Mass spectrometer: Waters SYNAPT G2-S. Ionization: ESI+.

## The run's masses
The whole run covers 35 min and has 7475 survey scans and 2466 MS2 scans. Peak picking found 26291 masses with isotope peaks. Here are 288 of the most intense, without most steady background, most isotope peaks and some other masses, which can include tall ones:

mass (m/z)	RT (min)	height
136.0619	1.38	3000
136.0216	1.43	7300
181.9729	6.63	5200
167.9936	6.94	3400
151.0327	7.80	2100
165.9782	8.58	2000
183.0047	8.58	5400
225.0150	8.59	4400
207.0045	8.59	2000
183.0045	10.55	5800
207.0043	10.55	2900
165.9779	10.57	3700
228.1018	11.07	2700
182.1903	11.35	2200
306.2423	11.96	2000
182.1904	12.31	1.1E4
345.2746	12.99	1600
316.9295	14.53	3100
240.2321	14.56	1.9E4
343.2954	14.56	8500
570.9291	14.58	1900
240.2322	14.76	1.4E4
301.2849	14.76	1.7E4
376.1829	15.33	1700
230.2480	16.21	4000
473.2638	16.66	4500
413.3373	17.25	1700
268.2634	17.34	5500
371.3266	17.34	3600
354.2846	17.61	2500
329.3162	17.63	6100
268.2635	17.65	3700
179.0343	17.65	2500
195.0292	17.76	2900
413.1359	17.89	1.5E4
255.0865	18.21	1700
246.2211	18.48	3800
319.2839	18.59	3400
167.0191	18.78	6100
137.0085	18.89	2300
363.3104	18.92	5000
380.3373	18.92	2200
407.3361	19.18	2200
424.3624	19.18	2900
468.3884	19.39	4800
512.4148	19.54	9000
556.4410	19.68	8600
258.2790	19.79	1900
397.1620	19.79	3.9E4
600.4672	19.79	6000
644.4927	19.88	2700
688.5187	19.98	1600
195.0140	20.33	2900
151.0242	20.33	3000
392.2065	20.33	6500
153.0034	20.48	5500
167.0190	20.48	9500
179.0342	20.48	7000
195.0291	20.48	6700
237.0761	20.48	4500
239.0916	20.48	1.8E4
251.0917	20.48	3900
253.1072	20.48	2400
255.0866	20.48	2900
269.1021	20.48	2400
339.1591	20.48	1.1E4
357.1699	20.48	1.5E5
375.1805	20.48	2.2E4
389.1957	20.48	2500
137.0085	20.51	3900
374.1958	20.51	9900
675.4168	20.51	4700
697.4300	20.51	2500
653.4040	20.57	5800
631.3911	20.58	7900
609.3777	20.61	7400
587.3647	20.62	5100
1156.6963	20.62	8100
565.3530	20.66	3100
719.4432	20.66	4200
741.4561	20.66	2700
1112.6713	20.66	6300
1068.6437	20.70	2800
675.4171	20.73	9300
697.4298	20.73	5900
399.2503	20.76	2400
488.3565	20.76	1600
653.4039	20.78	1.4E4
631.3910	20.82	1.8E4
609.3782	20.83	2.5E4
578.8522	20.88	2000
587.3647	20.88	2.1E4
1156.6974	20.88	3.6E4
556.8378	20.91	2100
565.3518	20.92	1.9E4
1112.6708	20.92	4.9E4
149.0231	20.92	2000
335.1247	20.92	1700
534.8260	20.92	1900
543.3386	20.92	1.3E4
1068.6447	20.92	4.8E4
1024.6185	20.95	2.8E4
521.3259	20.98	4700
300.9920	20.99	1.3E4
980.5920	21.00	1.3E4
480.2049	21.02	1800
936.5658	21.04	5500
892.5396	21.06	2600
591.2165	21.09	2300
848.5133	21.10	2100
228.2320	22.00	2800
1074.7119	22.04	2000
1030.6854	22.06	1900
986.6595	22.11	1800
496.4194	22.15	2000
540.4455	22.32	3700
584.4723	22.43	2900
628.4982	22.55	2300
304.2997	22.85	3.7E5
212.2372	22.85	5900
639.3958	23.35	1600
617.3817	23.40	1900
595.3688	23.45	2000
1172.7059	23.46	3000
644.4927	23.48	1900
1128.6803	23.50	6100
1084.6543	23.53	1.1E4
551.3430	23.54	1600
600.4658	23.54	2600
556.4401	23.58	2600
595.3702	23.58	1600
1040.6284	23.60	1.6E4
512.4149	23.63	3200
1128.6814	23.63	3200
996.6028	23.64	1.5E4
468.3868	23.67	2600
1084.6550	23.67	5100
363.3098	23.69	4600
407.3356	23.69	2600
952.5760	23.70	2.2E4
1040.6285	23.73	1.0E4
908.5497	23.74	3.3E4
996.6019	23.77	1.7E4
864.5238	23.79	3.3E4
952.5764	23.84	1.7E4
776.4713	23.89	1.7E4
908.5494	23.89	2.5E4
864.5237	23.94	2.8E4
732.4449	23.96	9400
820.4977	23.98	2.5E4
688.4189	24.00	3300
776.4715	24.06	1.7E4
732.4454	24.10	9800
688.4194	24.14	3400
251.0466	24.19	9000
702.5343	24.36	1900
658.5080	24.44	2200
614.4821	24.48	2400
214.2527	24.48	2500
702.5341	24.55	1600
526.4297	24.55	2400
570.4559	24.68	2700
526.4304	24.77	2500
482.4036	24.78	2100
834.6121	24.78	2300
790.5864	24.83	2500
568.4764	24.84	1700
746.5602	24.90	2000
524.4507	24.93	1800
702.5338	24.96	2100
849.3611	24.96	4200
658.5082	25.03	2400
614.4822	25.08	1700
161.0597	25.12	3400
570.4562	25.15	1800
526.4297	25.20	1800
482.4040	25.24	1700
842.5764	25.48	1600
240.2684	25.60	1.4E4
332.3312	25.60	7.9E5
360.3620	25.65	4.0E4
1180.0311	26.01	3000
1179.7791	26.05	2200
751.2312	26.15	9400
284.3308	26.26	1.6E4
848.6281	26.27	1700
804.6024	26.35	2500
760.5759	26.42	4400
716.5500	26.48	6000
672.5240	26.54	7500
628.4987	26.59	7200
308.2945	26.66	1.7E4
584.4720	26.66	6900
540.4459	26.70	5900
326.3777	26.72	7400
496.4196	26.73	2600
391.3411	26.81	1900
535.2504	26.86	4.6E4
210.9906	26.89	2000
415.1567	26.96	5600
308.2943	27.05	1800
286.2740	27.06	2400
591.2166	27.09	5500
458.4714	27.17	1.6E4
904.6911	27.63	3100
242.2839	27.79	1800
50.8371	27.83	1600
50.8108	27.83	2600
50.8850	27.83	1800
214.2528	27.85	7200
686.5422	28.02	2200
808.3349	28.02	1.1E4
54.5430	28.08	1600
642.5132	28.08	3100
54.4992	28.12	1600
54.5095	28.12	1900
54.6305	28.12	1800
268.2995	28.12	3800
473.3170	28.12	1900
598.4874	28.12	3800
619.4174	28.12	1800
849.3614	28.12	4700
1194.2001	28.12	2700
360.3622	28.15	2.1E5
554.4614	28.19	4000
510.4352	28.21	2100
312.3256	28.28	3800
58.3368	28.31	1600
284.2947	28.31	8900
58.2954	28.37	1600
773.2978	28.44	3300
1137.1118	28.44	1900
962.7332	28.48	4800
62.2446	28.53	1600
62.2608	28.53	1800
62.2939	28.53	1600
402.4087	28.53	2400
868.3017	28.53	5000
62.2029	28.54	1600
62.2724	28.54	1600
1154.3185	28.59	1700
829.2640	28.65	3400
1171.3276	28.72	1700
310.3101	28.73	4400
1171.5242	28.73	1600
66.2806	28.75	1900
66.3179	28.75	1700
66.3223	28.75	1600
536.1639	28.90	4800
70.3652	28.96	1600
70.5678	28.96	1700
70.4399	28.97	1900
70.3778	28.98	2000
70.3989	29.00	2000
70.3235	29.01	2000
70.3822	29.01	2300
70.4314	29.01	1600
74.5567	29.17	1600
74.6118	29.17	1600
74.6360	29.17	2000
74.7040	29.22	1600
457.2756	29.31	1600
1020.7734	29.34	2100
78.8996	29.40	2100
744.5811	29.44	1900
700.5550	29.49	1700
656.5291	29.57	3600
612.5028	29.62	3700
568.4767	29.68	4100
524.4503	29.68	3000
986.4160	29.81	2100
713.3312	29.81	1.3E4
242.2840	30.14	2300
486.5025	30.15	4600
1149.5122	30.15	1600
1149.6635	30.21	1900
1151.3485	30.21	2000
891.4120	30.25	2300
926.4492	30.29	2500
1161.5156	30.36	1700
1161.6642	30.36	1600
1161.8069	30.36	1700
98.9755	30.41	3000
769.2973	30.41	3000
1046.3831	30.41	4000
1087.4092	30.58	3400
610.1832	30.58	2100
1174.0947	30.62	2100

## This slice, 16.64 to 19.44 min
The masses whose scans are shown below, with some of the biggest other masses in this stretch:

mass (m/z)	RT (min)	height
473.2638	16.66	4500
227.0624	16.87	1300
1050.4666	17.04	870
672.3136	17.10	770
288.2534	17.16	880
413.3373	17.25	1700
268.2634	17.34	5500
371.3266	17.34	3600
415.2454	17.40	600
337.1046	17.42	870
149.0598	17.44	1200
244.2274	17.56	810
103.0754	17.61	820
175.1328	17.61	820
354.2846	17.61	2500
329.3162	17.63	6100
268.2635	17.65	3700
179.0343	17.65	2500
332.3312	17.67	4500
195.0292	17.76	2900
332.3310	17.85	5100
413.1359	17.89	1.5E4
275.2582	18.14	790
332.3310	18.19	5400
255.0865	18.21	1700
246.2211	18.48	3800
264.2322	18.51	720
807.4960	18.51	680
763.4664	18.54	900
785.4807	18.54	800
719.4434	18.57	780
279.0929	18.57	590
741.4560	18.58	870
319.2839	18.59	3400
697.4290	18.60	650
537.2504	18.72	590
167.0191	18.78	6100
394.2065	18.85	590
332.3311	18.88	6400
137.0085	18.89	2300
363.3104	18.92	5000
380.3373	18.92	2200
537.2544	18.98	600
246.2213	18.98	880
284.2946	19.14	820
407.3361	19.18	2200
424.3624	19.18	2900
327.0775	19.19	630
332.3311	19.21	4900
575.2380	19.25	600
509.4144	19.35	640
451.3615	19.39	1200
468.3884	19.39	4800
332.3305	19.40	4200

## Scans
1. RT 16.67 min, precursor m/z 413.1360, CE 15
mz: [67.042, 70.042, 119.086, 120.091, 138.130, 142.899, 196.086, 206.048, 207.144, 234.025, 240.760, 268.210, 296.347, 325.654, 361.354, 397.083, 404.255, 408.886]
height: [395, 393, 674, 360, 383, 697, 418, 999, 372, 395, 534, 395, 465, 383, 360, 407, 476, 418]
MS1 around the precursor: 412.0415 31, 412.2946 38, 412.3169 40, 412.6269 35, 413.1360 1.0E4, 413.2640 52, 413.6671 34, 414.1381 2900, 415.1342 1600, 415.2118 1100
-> No formula scored well. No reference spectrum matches.

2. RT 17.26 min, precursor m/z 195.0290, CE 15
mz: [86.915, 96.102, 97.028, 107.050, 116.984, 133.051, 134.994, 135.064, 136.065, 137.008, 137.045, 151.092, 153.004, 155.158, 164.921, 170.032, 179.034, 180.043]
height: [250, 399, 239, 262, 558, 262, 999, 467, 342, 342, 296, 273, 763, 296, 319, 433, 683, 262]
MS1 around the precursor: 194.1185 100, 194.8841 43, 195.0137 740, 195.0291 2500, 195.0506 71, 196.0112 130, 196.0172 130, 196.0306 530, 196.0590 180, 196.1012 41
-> Losses from the precursor: C6H6 to 116.984. No formula scored well. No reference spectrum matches.

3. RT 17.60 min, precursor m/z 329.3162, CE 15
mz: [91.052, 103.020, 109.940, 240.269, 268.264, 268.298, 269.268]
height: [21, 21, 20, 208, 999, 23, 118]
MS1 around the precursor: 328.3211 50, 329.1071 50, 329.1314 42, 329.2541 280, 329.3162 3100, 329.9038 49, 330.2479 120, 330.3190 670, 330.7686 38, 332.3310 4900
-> Likely N,N-dimethyl-3-(tetradecanoylamino)propan-1-amine oxide, CCCCCCCCCCCCCC(=O)NCCC[N+](C)(C)[O-] or a close isomer (C19H40N2O2, [M+H]+). (p = 0.79). Class: Fatty Acyls.
Annotated peaks: 240.269 = C16H34N+ (C3H7NO2 lost) | 268.264 = C17H34NO+ (C2H7NO lost)

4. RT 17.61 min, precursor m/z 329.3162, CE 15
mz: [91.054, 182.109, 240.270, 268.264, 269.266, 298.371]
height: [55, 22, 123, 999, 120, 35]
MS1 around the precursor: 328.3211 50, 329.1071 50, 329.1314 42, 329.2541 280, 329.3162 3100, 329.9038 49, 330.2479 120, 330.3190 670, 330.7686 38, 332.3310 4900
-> Tentatively N,N-dimethyl-3-(tetradecanoylamino)propan-1-amine oxide, CCCCCCCCCCCCCC(=O)NCCC[N+](C)(C)[O-] or a related isomer (C19H40N2O2, [M+H]+). (p = 0.68).
Annotated peaks: 91.054 = C7H7+ | 240.270 = C16H34N+ (C3H7NO2 lost) | 268.264 = C17H34NO+ (C2H7NO lost)

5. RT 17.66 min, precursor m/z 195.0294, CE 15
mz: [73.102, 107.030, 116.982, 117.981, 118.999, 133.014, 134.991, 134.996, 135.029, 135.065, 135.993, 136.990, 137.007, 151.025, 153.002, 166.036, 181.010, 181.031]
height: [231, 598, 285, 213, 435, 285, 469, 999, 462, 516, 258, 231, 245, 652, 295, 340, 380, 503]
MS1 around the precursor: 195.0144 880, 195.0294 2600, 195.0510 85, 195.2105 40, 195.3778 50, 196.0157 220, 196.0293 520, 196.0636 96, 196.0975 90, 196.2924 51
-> Losses from the precursor: C6H6 to 116.982. No formula scored well. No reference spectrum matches.

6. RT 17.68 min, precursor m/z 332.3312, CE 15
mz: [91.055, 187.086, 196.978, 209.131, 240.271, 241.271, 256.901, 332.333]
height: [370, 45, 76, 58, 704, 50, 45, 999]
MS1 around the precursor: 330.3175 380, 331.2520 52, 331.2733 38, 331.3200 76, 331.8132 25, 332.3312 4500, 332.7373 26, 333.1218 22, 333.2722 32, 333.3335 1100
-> Ion formula C23H42N+; adduct and structure open. A better scan would help confirm this.

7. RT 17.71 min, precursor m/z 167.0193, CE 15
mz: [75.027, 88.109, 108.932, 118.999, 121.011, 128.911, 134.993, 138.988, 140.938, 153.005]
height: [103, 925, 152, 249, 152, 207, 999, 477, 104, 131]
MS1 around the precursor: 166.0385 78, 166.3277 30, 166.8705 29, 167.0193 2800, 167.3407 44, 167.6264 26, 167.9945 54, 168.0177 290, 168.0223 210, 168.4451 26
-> Losses from the precursor: C2H4 to 138.988, CH4O to 134.993. No formula scored well. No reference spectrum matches.

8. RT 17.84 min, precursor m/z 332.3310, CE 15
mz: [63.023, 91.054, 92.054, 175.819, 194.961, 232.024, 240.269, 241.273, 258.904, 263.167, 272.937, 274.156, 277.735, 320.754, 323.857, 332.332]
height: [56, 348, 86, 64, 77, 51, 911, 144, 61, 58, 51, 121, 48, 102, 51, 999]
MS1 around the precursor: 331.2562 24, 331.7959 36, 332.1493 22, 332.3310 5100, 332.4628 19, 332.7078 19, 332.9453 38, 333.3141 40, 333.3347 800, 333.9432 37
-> [M]+ of C23H42N: Benzyl-dimethyl-tetradecylammonium, CCCCCCCCCCCCCC[N+](C)(C)Cc1ccccc1, or an isomer much like it. (p = 0.93). Class: Benzene and substituted derivatives. A better scan would help confirm this.
Annotated peaks: 63.023 = C5H3+ | 91.054 = C7H7+ | 240.269 = C16H34N+ (C7H8 lost) | 332.332 = C23H42N+ (precursor)
Structure candidates, most likely first: Benzyl-dimethyl-tetradecylammonium, CCCCCCCCCCCCCC[N+](C)(C)Cc1ccccc1 as [M]+: 0.39 | N-benzylhexadecan-1-amine, CCCCCCCCCCCCCCCCNCc1ccccc1 as [M+H]+: 0.05 | N-benzyl-14-methylpentadecan-1-amine, CC(C)CCCCCCCCCCCCCNCc1ccccc1 as [M+H]+: 0.05 | none of these: 0.51

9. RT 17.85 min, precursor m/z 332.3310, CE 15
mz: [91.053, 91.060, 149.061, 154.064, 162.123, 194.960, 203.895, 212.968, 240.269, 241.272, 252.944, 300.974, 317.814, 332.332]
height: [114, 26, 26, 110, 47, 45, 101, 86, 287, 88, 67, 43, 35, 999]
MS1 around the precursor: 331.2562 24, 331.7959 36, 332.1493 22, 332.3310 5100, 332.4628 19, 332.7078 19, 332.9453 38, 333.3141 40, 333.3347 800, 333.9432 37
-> [M]+ of C23H42N: Benzyl-dimethyl-tetradecylammonium, CCCCCCCCCCCCCC[N+](C)(C)Cc1ccccc1, or an isomer much like it.

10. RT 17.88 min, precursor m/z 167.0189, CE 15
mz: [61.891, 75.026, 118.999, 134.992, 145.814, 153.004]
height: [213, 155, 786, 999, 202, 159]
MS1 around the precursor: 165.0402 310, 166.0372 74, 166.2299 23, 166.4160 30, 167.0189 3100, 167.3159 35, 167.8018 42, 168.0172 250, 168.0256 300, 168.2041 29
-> Likely magnesium adduct ion: MgC3H10NO3Cl+. (p = 0.57)

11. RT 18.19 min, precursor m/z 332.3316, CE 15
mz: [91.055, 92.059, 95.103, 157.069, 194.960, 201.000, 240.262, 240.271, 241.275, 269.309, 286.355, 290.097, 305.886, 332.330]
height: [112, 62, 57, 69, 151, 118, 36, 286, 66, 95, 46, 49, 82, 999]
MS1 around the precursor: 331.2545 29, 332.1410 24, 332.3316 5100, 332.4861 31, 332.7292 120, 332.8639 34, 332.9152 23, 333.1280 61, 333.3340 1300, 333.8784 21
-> Tentative composition C23H42N+.

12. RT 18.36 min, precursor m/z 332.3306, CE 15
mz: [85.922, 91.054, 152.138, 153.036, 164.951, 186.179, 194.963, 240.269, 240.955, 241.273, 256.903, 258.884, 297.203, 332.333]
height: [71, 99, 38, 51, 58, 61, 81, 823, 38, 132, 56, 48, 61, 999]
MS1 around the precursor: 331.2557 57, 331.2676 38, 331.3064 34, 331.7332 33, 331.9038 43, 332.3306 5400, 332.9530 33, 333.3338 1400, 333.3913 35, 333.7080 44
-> [M]+ of C23H42N: Benzyl-dimethyl-tetradecylammonium, CCCCCCCCCCCCCC[N+](C)(C)Cc1ccccc1, or an isomer much like it. (p = 0.92). Class: Benzene and substituted derivatives. A better scan would help confirm this.
Annotated peaks: 91.054 = C7H7+ | 240.269 = C16H34N+ (C7H8 lost) | 332.333 = C23H42N+ (precursor)
Structure candidates, most likely first: Benzyl-dimethyl-tetradecylammonium, CCCCCCCCCCCCCC[N+](C)(C)Cc1ccccc1 as [M]+: 0.39 | N-benzylhexadecan-1-amine, CCCCCCCCCCCCCCCCNCc1ccccc1 as [M+H]+: 0.06 | Piptamine(antibiotic), CCCCCCCCCCCCCCCN(C)Cc1ccccc1 as [M+H]+: 0.03 | none of these: 0.52

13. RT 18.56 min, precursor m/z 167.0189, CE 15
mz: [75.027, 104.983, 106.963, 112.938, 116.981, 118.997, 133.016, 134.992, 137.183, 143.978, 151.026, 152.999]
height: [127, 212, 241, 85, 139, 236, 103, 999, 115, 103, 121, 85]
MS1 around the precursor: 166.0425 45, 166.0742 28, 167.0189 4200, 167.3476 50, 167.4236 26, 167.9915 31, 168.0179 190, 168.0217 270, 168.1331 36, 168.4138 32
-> Losses from the precursor: CH4O to 134.992. Candidate ion formulas, none certain: C5H11O2S2+, score 0.69. Top candidate: [M+H]+ of C5H10O2S2. Under C5H11O2S2+: fragments: 134.992 C4H7OS2+, 118.997 C4H7S2+, 116.981 C4H5S2+, 106.963 C2H3OS2+, 104.983 C3H5S2+, 75.027 C3H7S+. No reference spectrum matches.

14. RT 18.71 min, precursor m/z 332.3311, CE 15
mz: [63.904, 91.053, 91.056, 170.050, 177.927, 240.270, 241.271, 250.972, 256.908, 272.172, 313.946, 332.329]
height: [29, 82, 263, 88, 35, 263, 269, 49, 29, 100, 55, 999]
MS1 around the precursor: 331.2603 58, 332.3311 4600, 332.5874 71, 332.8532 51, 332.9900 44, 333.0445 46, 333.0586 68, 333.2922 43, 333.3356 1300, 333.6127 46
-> Ion formula C23H42N+; adduct and structure open. A better scan would help confirm this.

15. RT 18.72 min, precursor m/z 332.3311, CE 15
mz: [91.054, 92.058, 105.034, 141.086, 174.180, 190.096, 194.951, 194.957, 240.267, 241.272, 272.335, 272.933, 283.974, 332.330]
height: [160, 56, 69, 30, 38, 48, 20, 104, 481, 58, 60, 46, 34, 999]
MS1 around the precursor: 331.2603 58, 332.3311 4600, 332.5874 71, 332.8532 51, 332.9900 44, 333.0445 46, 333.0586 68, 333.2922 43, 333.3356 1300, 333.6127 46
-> Likely Benzyl-dimethyl-tetradecylammonium, CCCCCCCCCCCCCC[N+](C)(C)Cc1ccccc1 or a close isomer (C23H42N, [M]+). (p = 0.89). Class: Benzene and substituted derivatives. A better scan would help confirm this.
Annotated peaks: 91.054 = C7H7+ | 240.267 = C16H34N+ (C7H8 lost) | 332.330 = C23H42N+ (precursor)
Structure candidates, most likely first: Benzyl-dimethyl-tetradecylammonium, CCCCCCCCCCCCCC[N+](C)(C)Cc1ccccc1 as [M]+: 0.36 | N-benzylhexadecan-1-amine, CCCCCCCCCCCCCCCCNCc1ccccc1 as [M+H]+: 0.07 | Piptamine(antibiotic), CCCCCCCCCCCCCCCN(C)Cc1ccccc1 as [M+H]+: 0.03 | none of these: 0.54

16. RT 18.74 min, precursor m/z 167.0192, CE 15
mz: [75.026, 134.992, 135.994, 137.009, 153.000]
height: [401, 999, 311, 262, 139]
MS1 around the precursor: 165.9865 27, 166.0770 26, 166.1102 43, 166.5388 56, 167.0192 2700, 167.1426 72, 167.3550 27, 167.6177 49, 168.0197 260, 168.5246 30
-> Losses from the precursor: CH2O to 137.009, CH4O to 134.992. No formula scored well. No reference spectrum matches.

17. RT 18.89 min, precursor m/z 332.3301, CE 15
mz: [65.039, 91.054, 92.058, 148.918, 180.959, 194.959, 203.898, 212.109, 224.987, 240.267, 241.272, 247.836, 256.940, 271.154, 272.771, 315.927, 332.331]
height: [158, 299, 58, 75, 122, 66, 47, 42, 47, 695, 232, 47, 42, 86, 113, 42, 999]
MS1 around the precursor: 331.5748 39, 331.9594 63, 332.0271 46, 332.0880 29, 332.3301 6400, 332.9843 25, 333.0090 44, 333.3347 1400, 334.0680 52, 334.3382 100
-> Tentatively Benzyl-dimethyl-tetradecylammonium, CCCCCCCCCCCCCC[N+](C)(C)Cc1ccccc1 or a related isomer (C23H42N, [M]+). A better scan would help confirm this. (p = 0.52).
Annotated peaks: 65.039 = C5H5+ | 91.054 = C7H7+ | 240.267 = C16H34N+ (C7H8 lost) | 332.331 = C23H42N+ (precursor)

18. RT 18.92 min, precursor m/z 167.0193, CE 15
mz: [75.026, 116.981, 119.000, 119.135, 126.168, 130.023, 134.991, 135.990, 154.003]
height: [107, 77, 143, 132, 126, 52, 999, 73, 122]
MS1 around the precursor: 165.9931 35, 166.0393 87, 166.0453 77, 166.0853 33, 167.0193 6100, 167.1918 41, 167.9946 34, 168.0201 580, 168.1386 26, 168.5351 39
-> Candidate ion formulas, none certain: C5H11O2S2+, score 0.43. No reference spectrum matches.

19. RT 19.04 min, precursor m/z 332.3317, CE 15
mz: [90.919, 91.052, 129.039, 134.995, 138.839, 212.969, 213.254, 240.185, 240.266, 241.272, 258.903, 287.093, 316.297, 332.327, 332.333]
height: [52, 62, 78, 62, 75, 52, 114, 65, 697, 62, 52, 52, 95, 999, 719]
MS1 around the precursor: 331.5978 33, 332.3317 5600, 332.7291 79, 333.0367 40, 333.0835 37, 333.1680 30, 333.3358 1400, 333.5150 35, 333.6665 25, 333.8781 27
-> Likely Benzyl-dimethyl-tetradecylammonium, CCCCCCCCCCCCCC[N+](C)(C)Cc1ccccc1 or a close isomer (C23H42N, [M]+). A better scan would help confirm this. (p = 0.89).
Annotated peaks: 91.052 = C7H7+ | 240.266 = C16H34N+ (C7H8 lost) | 316.297 = C22H38N+ (CH4 lost) | 332.327 = C23H42N+ (precursor) | 332.333 = C23H42N+ (precursor)
Structure candidates, most likely first: Benzyl-dimethyl-tetradecylammonium, CCCCCCCCCCCCCC[N+](C)(C)Cc1ccccc1 as [M]+: 0.36 | N-benzylhexadecan-1-amine, CCCCCCCCCCCCCCCCNCc1ccccc1 as [M+H]+: 0.06 | Piptamine(antibiotic), CCCCCCCCCCCCCCCN(C)Cc1ccccc1 as [M+H]+: 0.05 | none of these: 0.53

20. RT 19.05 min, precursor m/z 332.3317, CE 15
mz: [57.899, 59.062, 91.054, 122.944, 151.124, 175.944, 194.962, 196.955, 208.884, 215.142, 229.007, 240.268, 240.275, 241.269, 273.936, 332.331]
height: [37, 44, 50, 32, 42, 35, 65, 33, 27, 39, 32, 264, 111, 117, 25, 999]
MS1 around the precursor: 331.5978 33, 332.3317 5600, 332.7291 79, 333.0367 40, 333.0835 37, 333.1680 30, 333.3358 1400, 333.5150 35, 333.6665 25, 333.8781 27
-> [M]+ of C23H42N: Benzyl-dimethyl-tetradecylammonium, CCCCCCCCCCCCCC[N+](C)(C)Cc1ccccc1, or an isomer much like it.

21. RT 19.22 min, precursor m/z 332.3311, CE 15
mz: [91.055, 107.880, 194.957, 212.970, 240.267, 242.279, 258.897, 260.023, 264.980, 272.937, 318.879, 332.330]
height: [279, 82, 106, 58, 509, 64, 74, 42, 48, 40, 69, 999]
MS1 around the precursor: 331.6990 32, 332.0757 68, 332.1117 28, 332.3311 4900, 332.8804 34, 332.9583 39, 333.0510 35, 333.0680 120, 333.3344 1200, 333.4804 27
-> Tentatively Benzyl-dimethyl-tetradecylammonium, CCCCCCCCCCCCCC[N+](C)(C)Cc1ccccc1 or a related isomer (C23H42N, [M]+). (p = 0.56). Class: Benzene and substituted derivatives.
Annotated peaks: 91.055 = C7H7+ | 240.267 = C16H34N+ (C7H8 lost) | 332.330 = C23H42N+ (precursor)

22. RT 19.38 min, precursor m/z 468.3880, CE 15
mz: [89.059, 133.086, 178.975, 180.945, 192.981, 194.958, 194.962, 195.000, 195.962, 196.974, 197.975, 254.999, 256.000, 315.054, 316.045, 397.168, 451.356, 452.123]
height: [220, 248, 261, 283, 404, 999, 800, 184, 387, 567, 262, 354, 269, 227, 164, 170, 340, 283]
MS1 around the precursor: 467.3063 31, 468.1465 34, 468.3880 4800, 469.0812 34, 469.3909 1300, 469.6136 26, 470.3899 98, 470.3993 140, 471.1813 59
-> Tentative composition C24H54NO7+. This spectrum alone may not be enough to confirm it. Some main peaks are unassigned, so the spectrum may be mixed.

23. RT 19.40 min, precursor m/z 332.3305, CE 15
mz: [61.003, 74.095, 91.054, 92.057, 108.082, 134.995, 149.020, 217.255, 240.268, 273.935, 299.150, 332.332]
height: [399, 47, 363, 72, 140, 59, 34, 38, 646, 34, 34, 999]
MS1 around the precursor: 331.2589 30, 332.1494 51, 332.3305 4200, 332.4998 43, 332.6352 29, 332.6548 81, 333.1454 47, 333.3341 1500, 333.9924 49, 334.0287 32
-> Tentatively Benzyl-dimethyl-tetradecylammonium, CCCCCCCCCCCCCC[N+](C)(C)Cc1ccccc1 or a related isomer (C23H42N, [M]+). (p = 0.56). Class: Benzene and substituted derivatives.
Annotated peaks: 74.095 = C4H12N+ | 91.054 = C7H7+ | 108.082 = C7H10N+ | 240.268 = C16H34N+ (C7H8 lost) | 332.332 = C23H42N+ (precursor)

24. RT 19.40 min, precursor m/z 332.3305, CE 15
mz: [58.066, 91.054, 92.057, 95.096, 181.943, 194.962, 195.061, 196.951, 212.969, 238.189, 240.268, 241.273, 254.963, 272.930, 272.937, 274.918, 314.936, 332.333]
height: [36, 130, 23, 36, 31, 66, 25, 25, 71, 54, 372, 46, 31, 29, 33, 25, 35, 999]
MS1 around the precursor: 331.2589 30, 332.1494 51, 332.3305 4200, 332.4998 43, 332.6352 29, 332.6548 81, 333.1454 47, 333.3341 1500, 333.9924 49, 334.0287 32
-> Tentatively Benzyl-dimethyl-tetradecylammonium, CCCCCCCCCCCCCC[N+](C)(C)Cc1ccccc1 or a related isomer (C23H42N, [M]+). (p = 0.52). Class: Benzene and substituted derivatives. A better scan would help confirm this.
Annotated peaks: 58.066 = C3H8N+ | 91.054 = C7H7+ | 240.268 = C16H34N+ (C7H8 lost) | 332.333 = C23H42N+ (precursor)

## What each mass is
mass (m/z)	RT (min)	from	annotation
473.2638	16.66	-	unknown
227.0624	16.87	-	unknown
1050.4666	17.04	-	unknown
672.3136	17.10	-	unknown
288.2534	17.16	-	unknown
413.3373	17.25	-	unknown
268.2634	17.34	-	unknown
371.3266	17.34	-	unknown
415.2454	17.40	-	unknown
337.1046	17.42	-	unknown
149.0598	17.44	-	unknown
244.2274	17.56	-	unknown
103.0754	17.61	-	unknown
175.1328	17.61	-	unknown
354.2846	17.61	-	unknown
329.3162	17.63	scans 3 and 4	likely N,N-dimethyl-3-(tetradecanoylamino)propan-1-amine oxide or an isomer, C19H40N2O2 [M+H]+, usually a lab contaminant
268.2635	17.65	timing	probably an in-source fragment of the molecule that gives 329.3162 (C19H40N2O2), usually a lab contaminant
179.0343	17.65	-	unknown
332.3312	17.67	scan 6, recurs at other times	probably C23H42N+ (perhaps background, or a peak's tail)
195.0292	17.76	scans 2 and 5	unknown
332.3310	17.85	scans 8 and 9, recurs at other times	likely Benzyl-dimethyl-tetradecylammonium or an isomer, C23H42N [M]+, usually a lab contaminant (perhaps background, or a peak's tail)
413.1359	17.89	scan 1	unknown
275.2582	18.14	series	probably an ethoxylated polymer, in a series with steps of C2H4O
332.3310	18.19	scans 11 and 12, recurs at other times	likely Benzyl-dimethyl-tetradecylammonium or an isomer, C23H42N [M]+, usually a lab contaminant (perhaps background, or a peak's tail)
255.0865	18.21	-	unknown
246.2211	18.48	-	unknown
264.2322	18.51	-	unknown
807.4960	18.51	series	probably an ethoxylated polymer, in a series with steps of C2H4O
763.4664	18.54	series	probably an ethoxylated polymer, in a series with steps of C2H4O
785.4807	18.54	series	probably an ethoxylated polymer, in a series with steps of C2H4O
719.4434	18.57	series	probably an ethoxylated polymer, in a series with steps of C2H4O
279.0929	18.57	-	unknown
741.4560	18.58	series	probably an ethoxylated polymer, in a series with steps of C2H4O
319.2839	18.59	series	probably an ethoxylated polymer, in a series with steps of C2H4O
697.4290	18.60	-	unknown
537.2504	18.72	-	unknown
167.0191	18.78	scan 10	probably a magnesium adduct ion
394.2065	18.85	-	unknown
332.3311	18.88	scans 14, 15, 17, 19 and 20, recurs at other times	likely Benzyl-dimethyl-tetradecylammonium or an isomer, C23H42N [M]+, usually a lab contaminant (perhaps background, or a peak's tail)
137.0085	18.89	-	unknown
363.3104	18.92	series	probably an ethoxylated polymer, in a series with steps of C2H4O
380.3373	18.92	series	probably an ethoxylated polymer, in a series with steps of C2H4O
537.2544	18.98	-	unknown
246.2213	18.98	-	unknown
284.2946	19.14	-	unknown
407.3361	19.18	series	probably an ethoxylated polymer, in a series with steps of C2H4O
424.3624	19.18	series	probably an ethoxylated polymer, in a series with steps of C2H4O
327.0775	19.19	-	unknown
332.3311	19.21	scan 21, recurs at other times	tentatively Benzyl-dimethyl-tetradecylammonium or an isomer, C23H42N [M]+, usually a lab contaminant (perhaps background, or a peak's tail)
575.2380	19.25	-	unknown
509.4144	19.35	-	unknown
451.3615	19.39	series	probably an ethoxylated polymer, in a series with steps of C2H4O
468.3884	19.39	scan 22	tentatively C24H54NO7+ (the spectrum may be mixed), in a PEG-type series, so probably a contaminant
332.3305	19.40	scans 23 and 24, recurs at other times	tentatively Benzyl-dimethyl-tetradecylammonium or an isomer, C23H42N [M]+, usually a lab contaminant (perhaps background, or a peak's tail)

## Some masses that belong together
- At 17.63 min, 2 masses probably come from one molecule, likely N,N-dimethyl-3-(tetradecanoylamino)propan-1-amine oxide or an isomer (C19H40N2O2), usually a lab contaminant: 329.3162 [M+H]+ and 268.2635 fragment.